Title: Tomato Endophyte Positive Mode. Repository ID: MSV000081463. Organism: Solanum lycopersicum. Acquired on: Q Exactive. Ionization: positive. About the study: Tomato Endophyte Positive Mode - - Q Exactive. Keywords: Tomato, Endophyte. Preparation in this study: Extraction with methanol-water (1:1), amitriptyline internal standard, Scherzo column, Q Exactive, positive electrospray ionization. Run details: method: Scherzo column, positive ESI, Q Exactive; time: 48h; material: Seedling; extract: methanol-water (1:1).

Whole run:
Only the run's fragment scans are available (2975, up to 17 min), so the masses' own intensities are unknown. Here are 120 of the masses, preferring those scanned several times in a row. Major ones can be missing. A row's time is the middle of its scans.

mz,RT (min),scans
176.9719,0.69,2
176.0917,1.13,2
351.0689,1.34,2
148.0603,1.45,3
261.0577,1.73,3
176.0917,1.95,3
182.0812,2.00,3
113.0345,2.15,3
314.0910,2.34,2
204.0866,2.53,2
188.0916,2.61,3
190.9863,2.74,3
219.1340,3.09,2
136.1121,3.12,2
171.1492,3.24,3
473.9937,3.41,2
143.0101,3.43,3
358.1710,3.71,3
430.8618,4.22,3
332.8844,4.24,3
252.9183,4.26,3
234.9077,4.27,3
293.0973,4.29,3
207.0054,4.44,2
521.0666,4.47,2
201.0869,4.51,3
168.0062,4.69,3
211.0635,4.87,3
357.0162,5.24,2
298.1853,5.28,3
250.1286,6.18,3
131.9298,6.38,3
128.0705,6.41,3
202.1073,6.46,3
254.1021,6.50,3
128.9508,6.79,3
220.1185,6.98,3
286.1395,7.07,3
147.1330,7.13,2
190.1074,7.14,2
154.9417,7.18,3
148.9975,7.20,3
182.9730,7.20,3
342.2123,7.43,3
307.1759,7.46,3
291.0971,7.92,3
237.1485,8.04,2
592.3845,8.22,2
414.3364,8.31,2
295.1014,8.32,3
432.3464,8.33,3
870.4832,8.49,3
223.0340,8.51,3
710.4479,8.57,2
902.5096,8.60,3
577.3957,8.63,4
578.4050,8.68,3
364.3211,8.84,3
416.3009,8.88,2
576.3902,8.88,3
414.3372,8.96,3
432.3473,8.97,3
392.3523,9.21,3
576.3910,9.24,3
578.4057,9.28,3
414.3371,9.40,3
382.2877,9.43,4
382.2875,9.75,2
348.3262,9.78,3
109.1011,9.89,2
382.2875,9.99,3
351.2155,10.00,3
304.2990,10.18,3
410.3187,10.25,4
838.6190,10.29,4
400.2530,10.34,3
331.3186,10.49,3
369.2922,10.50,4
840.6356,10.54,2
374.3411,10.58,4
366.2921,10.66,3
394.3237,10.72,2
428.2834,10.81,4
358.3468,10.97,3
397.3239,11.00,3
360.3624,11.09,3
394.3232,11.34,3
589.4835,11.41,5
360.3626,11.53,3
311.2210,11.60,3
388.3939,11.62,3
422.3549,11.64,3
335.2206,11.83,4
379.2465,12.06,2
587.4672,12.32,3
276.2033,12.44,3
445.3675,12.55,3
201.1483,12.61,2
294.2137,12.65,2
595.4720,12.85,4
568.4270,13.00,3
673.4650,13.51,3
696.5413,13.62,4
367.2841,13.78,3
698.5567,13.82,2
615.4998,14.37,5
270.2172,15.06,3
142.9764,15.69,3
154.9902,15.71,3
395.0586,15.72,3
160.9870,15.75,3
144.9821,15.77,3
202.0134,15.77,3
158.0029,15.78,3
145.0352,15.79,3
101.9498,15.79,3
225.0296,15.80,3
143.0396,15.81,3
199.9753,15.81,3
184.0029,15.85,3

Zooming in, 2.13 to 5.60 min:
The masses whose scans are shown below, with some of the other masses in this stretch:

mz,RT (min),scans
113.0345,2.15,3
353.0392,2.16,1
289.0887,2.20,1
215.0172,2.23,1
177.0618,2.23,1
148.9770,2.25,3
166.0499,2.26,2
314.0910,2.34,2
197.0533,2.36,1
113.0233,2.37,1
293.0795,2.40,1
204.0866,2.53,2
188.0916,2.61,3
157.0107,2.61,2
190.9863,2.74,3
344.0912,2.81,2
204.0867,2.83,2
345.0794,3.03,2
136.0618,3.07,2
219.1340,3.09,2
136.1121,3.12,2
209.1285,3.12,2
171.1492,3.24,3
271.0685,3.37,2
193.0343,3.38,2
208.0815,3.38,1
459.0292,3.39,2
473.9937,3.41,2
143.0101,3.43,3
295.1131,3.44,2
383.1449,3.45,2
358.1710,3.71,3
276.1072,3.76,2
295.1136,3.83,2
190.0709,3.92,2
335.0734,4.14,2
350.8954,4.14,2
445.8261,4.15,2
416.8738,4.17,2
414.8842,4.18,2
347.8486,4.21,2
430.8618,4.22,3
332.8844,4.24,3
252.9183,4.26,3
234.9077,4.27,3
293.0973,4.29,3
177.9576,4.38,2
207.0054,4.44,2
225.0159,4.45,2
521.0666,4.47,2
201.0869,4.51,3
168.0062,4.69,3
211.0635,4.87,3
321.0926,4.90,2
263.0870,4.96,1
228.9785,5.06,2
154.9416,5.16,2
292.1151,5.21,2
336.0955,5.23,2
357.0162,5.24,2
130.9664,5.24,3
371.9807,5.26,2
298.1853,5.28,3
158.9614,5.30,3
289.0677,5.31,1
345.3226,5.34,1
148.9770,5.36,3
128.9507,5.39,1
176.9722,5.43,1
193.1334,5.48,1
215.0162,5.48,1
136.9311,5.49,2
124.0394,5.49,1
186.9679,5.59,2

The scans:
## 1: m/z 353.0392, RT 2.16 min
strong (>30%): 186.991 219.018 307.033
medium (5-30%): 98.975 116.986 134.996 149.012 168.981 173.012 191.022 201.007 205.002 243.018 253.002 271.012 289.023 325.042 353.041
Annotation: Reads as metal adduct ion.

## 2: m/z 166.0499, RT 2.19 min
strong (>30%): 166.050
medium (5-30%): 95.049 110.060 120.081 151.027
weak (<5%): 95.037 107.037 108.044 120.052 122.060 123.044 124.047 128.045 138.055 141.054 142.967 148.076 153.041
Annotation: Ion C8H8NO3+, likely [M+H]+ of C8H7NO3; structure open.
Structure candidates for C8H7NO3 [M+H]+, most likely first:
Coixol, COc1ccc2nc(O)oc2c1, p=0.45
5-methoxy-3H-1,3-benzoxazol-2-one, COc1ccc2oc(=O)[nH]c2c1, p=0.11
not listed, p=0.44
Peak formulas, by exact mass:
166.050 C8H8NO3+ precursor
151.027 C7H5NO3+•
138.055 C7H8NO2+ (CO lost)
123.044 C7H7O2+ (HNCO lost)
122.060 C7H8NO+ (CO2 lost)
110.060 C6H8NO+ (C2O2 lost)
108.044 C6H6NO+ (C2H2O2 lost)
107.037 C6H5NO+•
95.049 C6H7O+ (C2HNO2 lost)
95.037 C5H5NO+•

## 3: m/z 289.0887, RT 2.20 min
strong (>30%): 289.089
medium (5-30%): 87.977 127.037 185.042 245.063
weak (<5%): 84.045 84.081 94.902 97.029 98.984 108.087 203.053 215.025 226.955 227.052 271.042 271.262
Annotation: Ion formula probably C10H18NaO8+.
Structure candidates for C10H18O8 [M+Na]+, most likely first:
CC(O)CC(=O)OCC(O)C(O)C(O)C(O)C=O, p=0.08
CC(O)CC(=O)OCC1OC(O)C(O)C(O)C1O, p=0.05
not listed, p=0.87
Peak formulas, by exact mass:
289.089 C10H18NaO8+ precursor
245.063 C8H14NaO7+ (C2H4O lost)
227.052 C8H12NaO6+ (C2H6O2 lost)
203.053 C6H12NaO6+ (C4H6O2 lost)
185.042 C6H10NaO5+ (C4H8O3 lost)
127.037 C4H8NaO3+ (C6H10O5 lost)
97.029 C5H5O2+

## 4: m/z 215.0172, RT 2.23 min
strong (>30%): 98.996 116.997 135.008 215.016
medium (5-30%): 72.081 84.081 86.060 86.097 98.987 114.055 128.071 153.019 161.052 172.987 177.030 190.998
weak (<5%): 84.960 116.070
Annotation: Ion C4H8KN4O4+, likely [M+K]+ of C4H8N4O4; structure open. This ion alone may not settle the call.

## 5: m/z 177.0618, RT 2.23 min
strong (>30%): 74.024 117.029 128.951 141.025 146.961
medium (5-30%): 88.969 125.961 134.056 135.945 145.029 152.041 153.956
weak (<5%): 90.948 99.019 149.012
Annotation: Ion C4H9N4O4+, likely [M+H]+ of C4H8N4O4; structure open.
Structure candidates for C4H8N4O4 [M+H]+, most likely first:
Allantoic acid, NC(=O)NC(NC(N)=O)C(=O)O, p=0.49
not listed, p=0.51
Peak formulas, by exact mass:
134.056 C3H8N3O3+ (HNCO lost)
117.029 C3H5N2O3+ (CH4N2O lost)
99.019 C3H3N2O2+ (CH6N2O2 lost)
74.024 C2H4NO2+ (C2H5N3O2 lost)

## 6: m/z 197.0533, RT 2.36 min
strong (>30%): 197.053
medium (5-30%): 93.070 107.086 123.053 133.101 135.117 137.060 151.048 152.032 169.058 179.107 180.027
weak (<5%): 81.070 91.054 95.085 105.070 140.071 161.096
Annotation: Ion C6H10N2NaO4+, likely [M+Na]+ of C6H10N2O4; structure open. Class: Carboxylic acids and derivatives.
Structure candidates for C6H10N2O4 [M+Na]+, most likely first:
5-amino-2-formamido-5-oxopentanoic acid, NC(=O)CCC(NC=O)C(=O)O (in silico), p=0.15
4,4-diformamidobutanoic acid, O=CNC(CCC(=O)O)NC=O, p=0.06
not listed, p=0.79
Peak formulas, by exact mass:
197.053 C6H10N2NaO4+ precursor
180.027 C6H7NNaO4+ (NH3 lost)
169.058 C5H10N2NaO3+ (CO lost)
152.032 C5H7NNaO3+ (CH3NO lost)
151.048 C5H8N2NaO2+ (CH2O2 lost)
123.053 C4H8N2NaO+ (C2H2O3 lost)
81.070 C6H9+ (HN2NaO4 lost)

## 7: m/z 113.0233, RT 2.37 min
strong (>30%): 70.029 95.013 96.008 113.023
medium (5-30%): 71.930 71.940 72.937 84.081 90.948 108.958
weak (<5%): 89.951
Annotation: [M+H]+ of C5H4O3; best candidate, uncertain: 2-Furoic acid, O=C(O)c1ccco1.

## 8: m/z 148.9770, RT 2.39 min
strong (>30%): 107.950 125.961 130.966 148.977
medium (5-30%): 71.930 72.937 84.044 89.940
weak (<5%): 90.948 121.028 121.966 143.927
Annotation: Reads as iron adduct ion (FeC2H7NO3+).

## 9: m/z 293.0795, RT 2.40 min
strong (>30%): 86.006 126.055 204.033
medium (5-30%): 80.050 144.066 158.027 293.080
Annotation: Ion C10H17N2O6S+, likely [M+H]+ of C10H16N2O6S; structure open. Class: Carboxylic acids and derivatives.
Structure candidates for C10H16N2O6S [M+H]+, most likely first:
NC(CSC1CC(C(=O)O)NC(C(=O)O)C1)C(=O)O (in silico), p=0.16
NC(CSC1CC(C(=O)O)NCC1C(=O)O)C(=O)O (in silico), p=0.04
not listed, p=0.80
Peak formulas, by exact mass:
293.080 C10H17N2O6S+ precursor
204.033 C7H10NO4S+ (C3H7NO2 lost)
158.027 C6H8NO2S+ (C4H9NO4 lost)
144.066 C6H10NO3+ (C4H7NO3S lost)
126.055 C6H8NO2+ (C4H9NO4S lost)
86.006 C3H4NS+
80.050 C5H6N+

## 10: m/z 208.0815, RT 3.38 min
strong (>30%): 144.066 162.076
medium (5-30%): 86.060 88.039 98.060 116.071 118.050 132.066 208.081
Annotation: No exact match. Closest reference: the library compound, CC(NC(CCC(=O)O)C(=O)O)C(=O)O ([M+H]+ 220.0816), shifted by -12.0000 (-C). Likely C7H13NO6, observed as [M+H]+. The link is tentative.
Peak formulas, by exact mass:
208.081 C7H14NO6+ precursor
162.076 C6H12NO4+ (CH2O2 lost)
144.066 C6H10NO3+ (CH2O2 + H2O lost)
116.071 C5H10NO2+ (C2H4O4 lost)
98.060 C5H8NO+ (C2H6O5 lost)

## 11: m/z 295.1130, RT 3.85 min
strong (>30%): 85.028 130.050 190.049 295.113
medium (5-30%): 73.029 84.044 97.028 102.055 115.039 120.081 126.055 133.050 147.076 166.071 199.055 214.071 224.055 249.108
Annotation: Ion formula probably C10H19N2O8+.
Peak formulas, by exact mass:
295.113 C10H19N2O8+ precursor
249.108 C9H17N2O6+ (CH2O2 lost)
224.055 C10H10NO5+
214.071 C9H12NO5+
166.071 C5H12NO5+ (C5H7NO3 lost)
147.076 C5H11N2O3+ (C5H8O5 lost)
133.050 C5H9O4+ (C5H10N2O4 lost)
130.050 C5H8NO3+ (C5H11NO5 lost)
126.055 C6H8NO2+ (C4H11NO6 lost)
120.081 C8H10N+
115.039 C5H7O3+ (C5H12N2O5 lost)
102.055 C4H8NO2+ (C6H11NO6 lost)
97.028 C5H5O2+ (C5H14N2O6 lost)
85.028 C4H5O2+
84.044 C4H6NO+
73.029 C3H5O2+

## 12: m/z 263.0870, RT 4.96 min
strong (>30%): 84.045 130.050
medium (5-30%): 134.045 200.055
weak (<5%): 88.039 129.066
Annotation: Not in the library, but it fragments like Glutamylglycine (NC(CCC(=O)NCC(=O)O)C(=O)O) offset by +58.0055 = +C2H2O2. So [M+H]+ of C9H14N2O7. The scaffold is a hypothesis.
Peak formulas, by exact mass:
200.055 C8H10NO5+ (CH5NO2 lost)
134.045 C4H8NO4+ (C5H7NO3 lost)
130.050 C5H8NO3+ (C4H7NO4 lost)
84.045 C4H6NO+ (C5H9NO6 lost)

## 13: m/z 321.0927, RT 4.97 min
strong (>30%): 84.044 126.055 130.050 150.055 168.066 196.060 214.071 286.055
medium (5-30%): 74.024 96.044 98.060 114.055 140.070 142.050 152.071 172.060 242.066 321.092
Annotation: Ion C11H17N2O9+, likely [M+H]+ of C11H16N2O9; structure open.
Peak formulas, by exact mass:
321.092 C11H17N2O9+ precursor
286.055 C11H12NO8+ (H2O + NH3 lost)
242.066 C10H12NO6+ (CH5NO3 lost)
214.071 C9H12NO5+ (C2H5NO4 lost)
196.060 C9H10NO4+ (C2H7NO5 lost)
172.060 C7H10NO4+ (C4H7NO5 lost)
168.066 C8H10NO3+ (C3H7NO6 lost)
152.071 C8H10NO2+ (C3H7NO7 lost)
150.055 C8H8NO2+ (C3H9NO7 lost)
142.050 C6H8NO3+ (C5H9NO6 lost)
140.070 C7H10NO2+ (C4H7NO7 lost)
130.050 C5H8NO3+ (C6H9NO6 lost)
126.055 C6H8NO2+ (C5H9NO7 lost)
114.055 C5H8NO2+
98.060 C5H8NO+
96.044 C5H6NO+
84.044 C4H6NO+
74.024 C2H4NO2+

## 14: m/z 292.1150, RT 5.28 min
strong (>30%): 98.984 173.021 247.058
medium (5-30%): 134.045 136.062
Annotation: Losses from the precursor: C2H7N to 247.058. Ranked ion formulas (unconfirmed): C8H23NO8P+, score 0.49.

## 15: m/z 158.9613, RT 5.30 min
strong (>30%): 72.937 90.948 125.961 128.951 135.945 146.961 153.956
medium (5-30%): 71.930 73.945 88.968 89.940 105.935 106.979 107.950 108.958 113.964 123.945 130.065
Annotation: Reads as salt cluster ion.

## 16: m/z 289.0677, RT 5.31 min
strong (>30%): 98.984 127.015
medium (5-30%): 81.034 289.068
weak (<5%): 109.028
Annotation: Ion C8H18O9P+, likely [M+H]+ of C8H17O9P; structure open.
Structure candidates for C8H17O9P [M+H]+, most likely first:
ethyl (2,3,4,5,6-pentahydroxycyclohexyl) hydrogen phosphate, CCOP(=O)(O)OC1C(O)C(O)C(O)C(O)C1O, p=0.46
not listed, p=0.54
Peak formulas, by exact mass:
289.068 C8H18O9P+ precursor
127.015 C2H8O4P+ (C6H10O5 lost)
109.028 C6H5O2+
98.984 H4O4P+ (C8H14O5 lost)
81.034 C5H5O+

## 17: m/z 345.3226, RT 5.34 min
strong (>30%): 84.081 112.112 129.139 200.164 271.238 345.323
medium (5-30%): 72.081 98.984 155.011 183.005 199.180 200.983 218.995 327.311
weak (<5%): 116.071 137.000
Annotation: Ion formula probably C18H41N4O2+. A better scan would help confirm this.
Structure candidates for C18H40N4O2 [M+H]+, most likely first:
CCCCCC(O)CC(=O)NCCCNCCCCNCCCN (in silico), p=0.13
not listed, p=0.87
Peak formulas, by exact mass:
345.323 C18H41N4O2+ precursor
327.311 C18H39N4O+ (H2O lost)
271.238 C15H31N2O2+ (C3H10N2 lost)
200.164 C11H22NO2+ (C7H19N3 lost)
199.180 C11H23N2O+ (C7H18N2O lost)
129.139 C7H17N2+
116.071 C5H10NO2+
112.112 C7H14N+
84.081 C5H10N+
72.081 C4H10N+

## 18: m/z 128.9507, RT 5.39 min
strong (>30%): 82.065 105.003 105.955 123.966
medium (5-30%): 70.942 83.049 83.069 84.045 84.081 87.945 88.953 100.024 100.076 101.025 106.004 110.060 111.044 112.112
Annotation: No annotation.

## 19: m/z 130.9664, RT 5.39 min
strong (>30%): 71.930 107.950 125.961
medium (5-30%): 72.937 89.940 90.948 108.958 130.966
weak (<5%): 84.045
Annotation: Reads as inorganic or metal-containing ion.

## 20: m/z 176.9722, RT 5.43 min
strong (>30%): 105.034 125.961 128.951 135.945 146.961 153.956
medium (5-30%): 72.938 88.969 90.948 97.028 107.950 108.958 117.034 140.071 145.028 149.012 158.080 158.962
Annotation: Reads as inorganic or metal-containing ion.

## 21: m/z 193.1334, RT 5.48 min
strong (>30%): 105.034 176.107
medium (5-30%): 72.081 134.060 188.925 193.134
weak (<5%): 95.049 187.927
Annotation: [M+H]+ of C11H16N2O; best candidate, uncertain: Aminobutyl benzamide, NCCCCNC(=O)c1ccccc1. Class: Benzene and substituted derivatives.
Structure candidates for C11H16N2O [M+H]+, most likely first:
Aminobutyl benzamide, NCCCCNC(=O)c1ccccc1, p=0.68
not listed, p=0.32
Peak formulas, by exact mass:
193.134 C11H17N2O+ precursor
176.107 C11H14NO+ (NH3 lost)
134.060 C8H8NO+ (C3H9N lost)
105.034 C7H5O+ (C4H12N2 lost)
95.049 C6H7O+ (C5H10N2 lost)
72.081 C4H10N+ (C7H7NO lost)

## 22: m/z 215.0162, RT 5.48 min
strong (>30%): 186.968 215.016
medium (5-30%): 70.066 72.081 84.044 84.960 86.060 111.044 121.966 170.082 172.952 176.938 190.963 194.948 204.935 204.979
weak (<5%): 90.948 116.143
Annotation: Reads as inorganic or metal-containing ion.

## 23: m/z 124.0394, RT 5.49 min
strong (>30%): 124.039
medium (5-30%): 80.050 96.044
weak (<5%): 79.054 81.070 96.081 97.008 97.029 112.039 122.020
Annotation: Ion C6H6NO2+, likely [M+H]+ of C6H5NO2; structure open.
Peak formulas, by exact mass:
124.039 C6H6NO2+ precursor
97.029 C5H5O2+ (HCN lost)
96.044 C5H6NO+ (CO lost)
80.050 C5H6N+ (CO2 lost)

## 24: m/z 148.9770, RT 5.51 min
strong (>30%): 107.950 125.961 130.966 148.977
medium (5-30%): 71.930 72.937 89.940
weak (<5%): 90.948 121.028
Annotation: Reads as iron adduct ion (FeC2H7NO3+).

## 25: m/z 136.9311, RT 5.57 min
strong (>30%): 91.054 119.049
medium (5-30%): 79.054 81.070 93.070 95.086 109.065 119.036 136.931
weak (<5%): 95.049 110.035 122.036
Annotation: No confident match or formula.

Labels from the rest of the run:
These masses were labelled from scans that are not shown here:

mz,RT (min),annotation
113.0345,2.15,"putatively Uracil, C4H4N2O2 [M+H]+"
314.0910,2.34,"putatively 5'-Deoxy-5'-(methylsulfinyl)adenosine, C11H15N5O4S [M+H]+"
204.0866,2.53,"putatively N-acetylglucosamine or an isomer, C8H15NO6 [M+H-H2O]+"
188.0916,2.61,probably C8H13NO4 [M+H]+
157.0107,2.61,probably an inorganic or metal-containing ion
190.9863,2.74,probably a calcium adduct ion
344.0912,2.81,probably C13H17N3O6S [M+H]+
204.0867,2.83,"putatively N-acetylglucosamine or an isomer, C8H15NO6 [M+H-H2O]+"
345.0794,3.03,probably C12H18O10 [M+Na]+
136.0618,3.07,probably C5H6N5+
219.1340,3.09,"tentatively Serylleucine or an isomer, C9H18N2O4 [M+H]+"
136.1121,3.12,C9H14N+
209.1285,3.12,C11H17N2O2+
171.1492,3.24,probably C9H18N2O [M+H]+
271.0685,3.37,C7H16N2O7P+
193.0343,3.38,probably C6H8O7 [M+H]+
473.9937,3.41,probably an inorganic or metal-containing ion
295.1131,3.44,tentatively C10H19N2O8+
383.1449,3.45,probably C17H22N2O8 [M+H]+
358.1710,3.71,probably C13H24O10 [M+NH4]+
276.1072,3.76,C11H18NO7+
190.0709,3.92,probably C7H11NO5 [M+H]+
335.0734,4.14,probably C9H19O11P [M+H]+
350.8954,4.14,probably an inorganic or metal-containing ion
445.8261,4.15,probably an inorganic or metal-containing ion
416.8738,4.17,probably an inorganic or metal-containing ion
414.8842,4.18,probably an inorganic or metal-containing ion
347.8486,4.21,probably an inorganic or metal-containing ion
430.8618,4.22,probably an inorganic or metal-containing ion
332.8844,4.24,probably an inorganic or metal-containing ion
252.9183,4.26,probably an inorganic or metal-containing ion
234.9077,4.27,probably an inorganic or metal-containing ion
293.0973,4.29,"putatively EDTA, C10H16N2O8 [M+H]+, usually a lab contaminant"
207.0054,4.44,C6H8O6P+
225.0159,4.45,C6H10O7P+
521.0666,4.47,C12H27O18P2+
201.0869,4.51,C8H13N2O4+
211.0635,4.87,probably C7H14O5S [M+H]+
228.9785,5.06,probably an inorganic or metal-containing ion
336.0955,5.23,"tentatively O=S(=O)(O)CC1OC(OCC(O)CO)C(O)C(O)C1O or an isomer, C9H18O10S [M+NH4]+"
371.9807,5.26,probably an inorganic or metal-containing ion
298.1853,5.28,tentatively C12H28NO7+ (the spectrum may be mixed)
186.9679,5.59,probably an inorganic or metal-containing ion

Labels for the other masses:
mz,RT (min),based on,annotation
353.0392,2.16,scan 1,probably a metal adduct ion
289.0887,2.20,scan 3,tentatively C10H18NaO8+
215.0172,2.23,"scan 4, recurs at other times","probably C4H8N4O4 [M+K]+ (perhaps background, or a peak's tail)"
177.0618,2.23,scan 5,probably C4H8N4O4 [M+H]+
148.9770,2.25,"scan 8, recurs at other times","probably an iron adduct ion (perhaps background, or a peak's tail)"
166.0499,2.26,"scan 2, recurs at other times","probably C8H7NO3 [M+H]+ (perhaps background, or a peak's tail)"
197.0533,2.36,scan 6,probably C6H10N2O4 [M+Na]+
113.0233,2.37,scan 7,"tentatively 2-Furoic acid, C5H4O3 [M+H]+"
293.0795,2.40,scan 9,probably C10H16N2O6S [M+H]+
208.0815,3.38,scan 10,probably C7H13NO6 [M+H]+
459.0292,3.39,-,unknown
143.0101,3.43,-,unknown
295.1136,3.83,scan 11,tentatively C10H19N2O8+
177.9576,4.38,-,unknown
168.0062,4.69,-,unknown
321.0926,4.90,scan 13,probably C11H16N2O9 [M+H]+
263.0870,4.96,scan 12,probably C9H14N2O7 [M+H]+
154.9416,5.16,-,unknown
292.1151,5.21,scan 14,unknown
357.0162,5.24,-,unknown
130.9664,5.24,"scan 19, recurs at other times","probably an inorganic or metal-containing ion (perhaps background, or a peak's tail)"
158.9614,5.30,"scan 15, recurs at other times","probably a salt cluster ion (perhaps background, or a peak's tail)"
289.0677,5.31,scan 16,probably C8H17O9P [M+H]+
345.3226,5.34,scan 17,tentatively C18H41N4O2+
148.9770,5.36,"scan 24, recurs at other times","probably an iron adduct ion (perhaps background, or a peak's tail)"
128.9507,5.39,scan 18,unknown
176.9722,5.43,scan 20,probably an inorganic or metal-containing ion
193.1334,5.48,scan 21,"tentatively Aminobutyl benzamide, C11H16N2O [M+H]+"
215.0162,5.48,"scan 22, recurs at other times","probably an inorganic or metal-containing ion (perhaps background, or a peak's tail)"
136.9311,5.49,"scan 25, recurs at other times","unknown (perhaps background, or a peak's tail)"
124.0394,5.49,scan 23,probably C6H5NO2 [M+H]+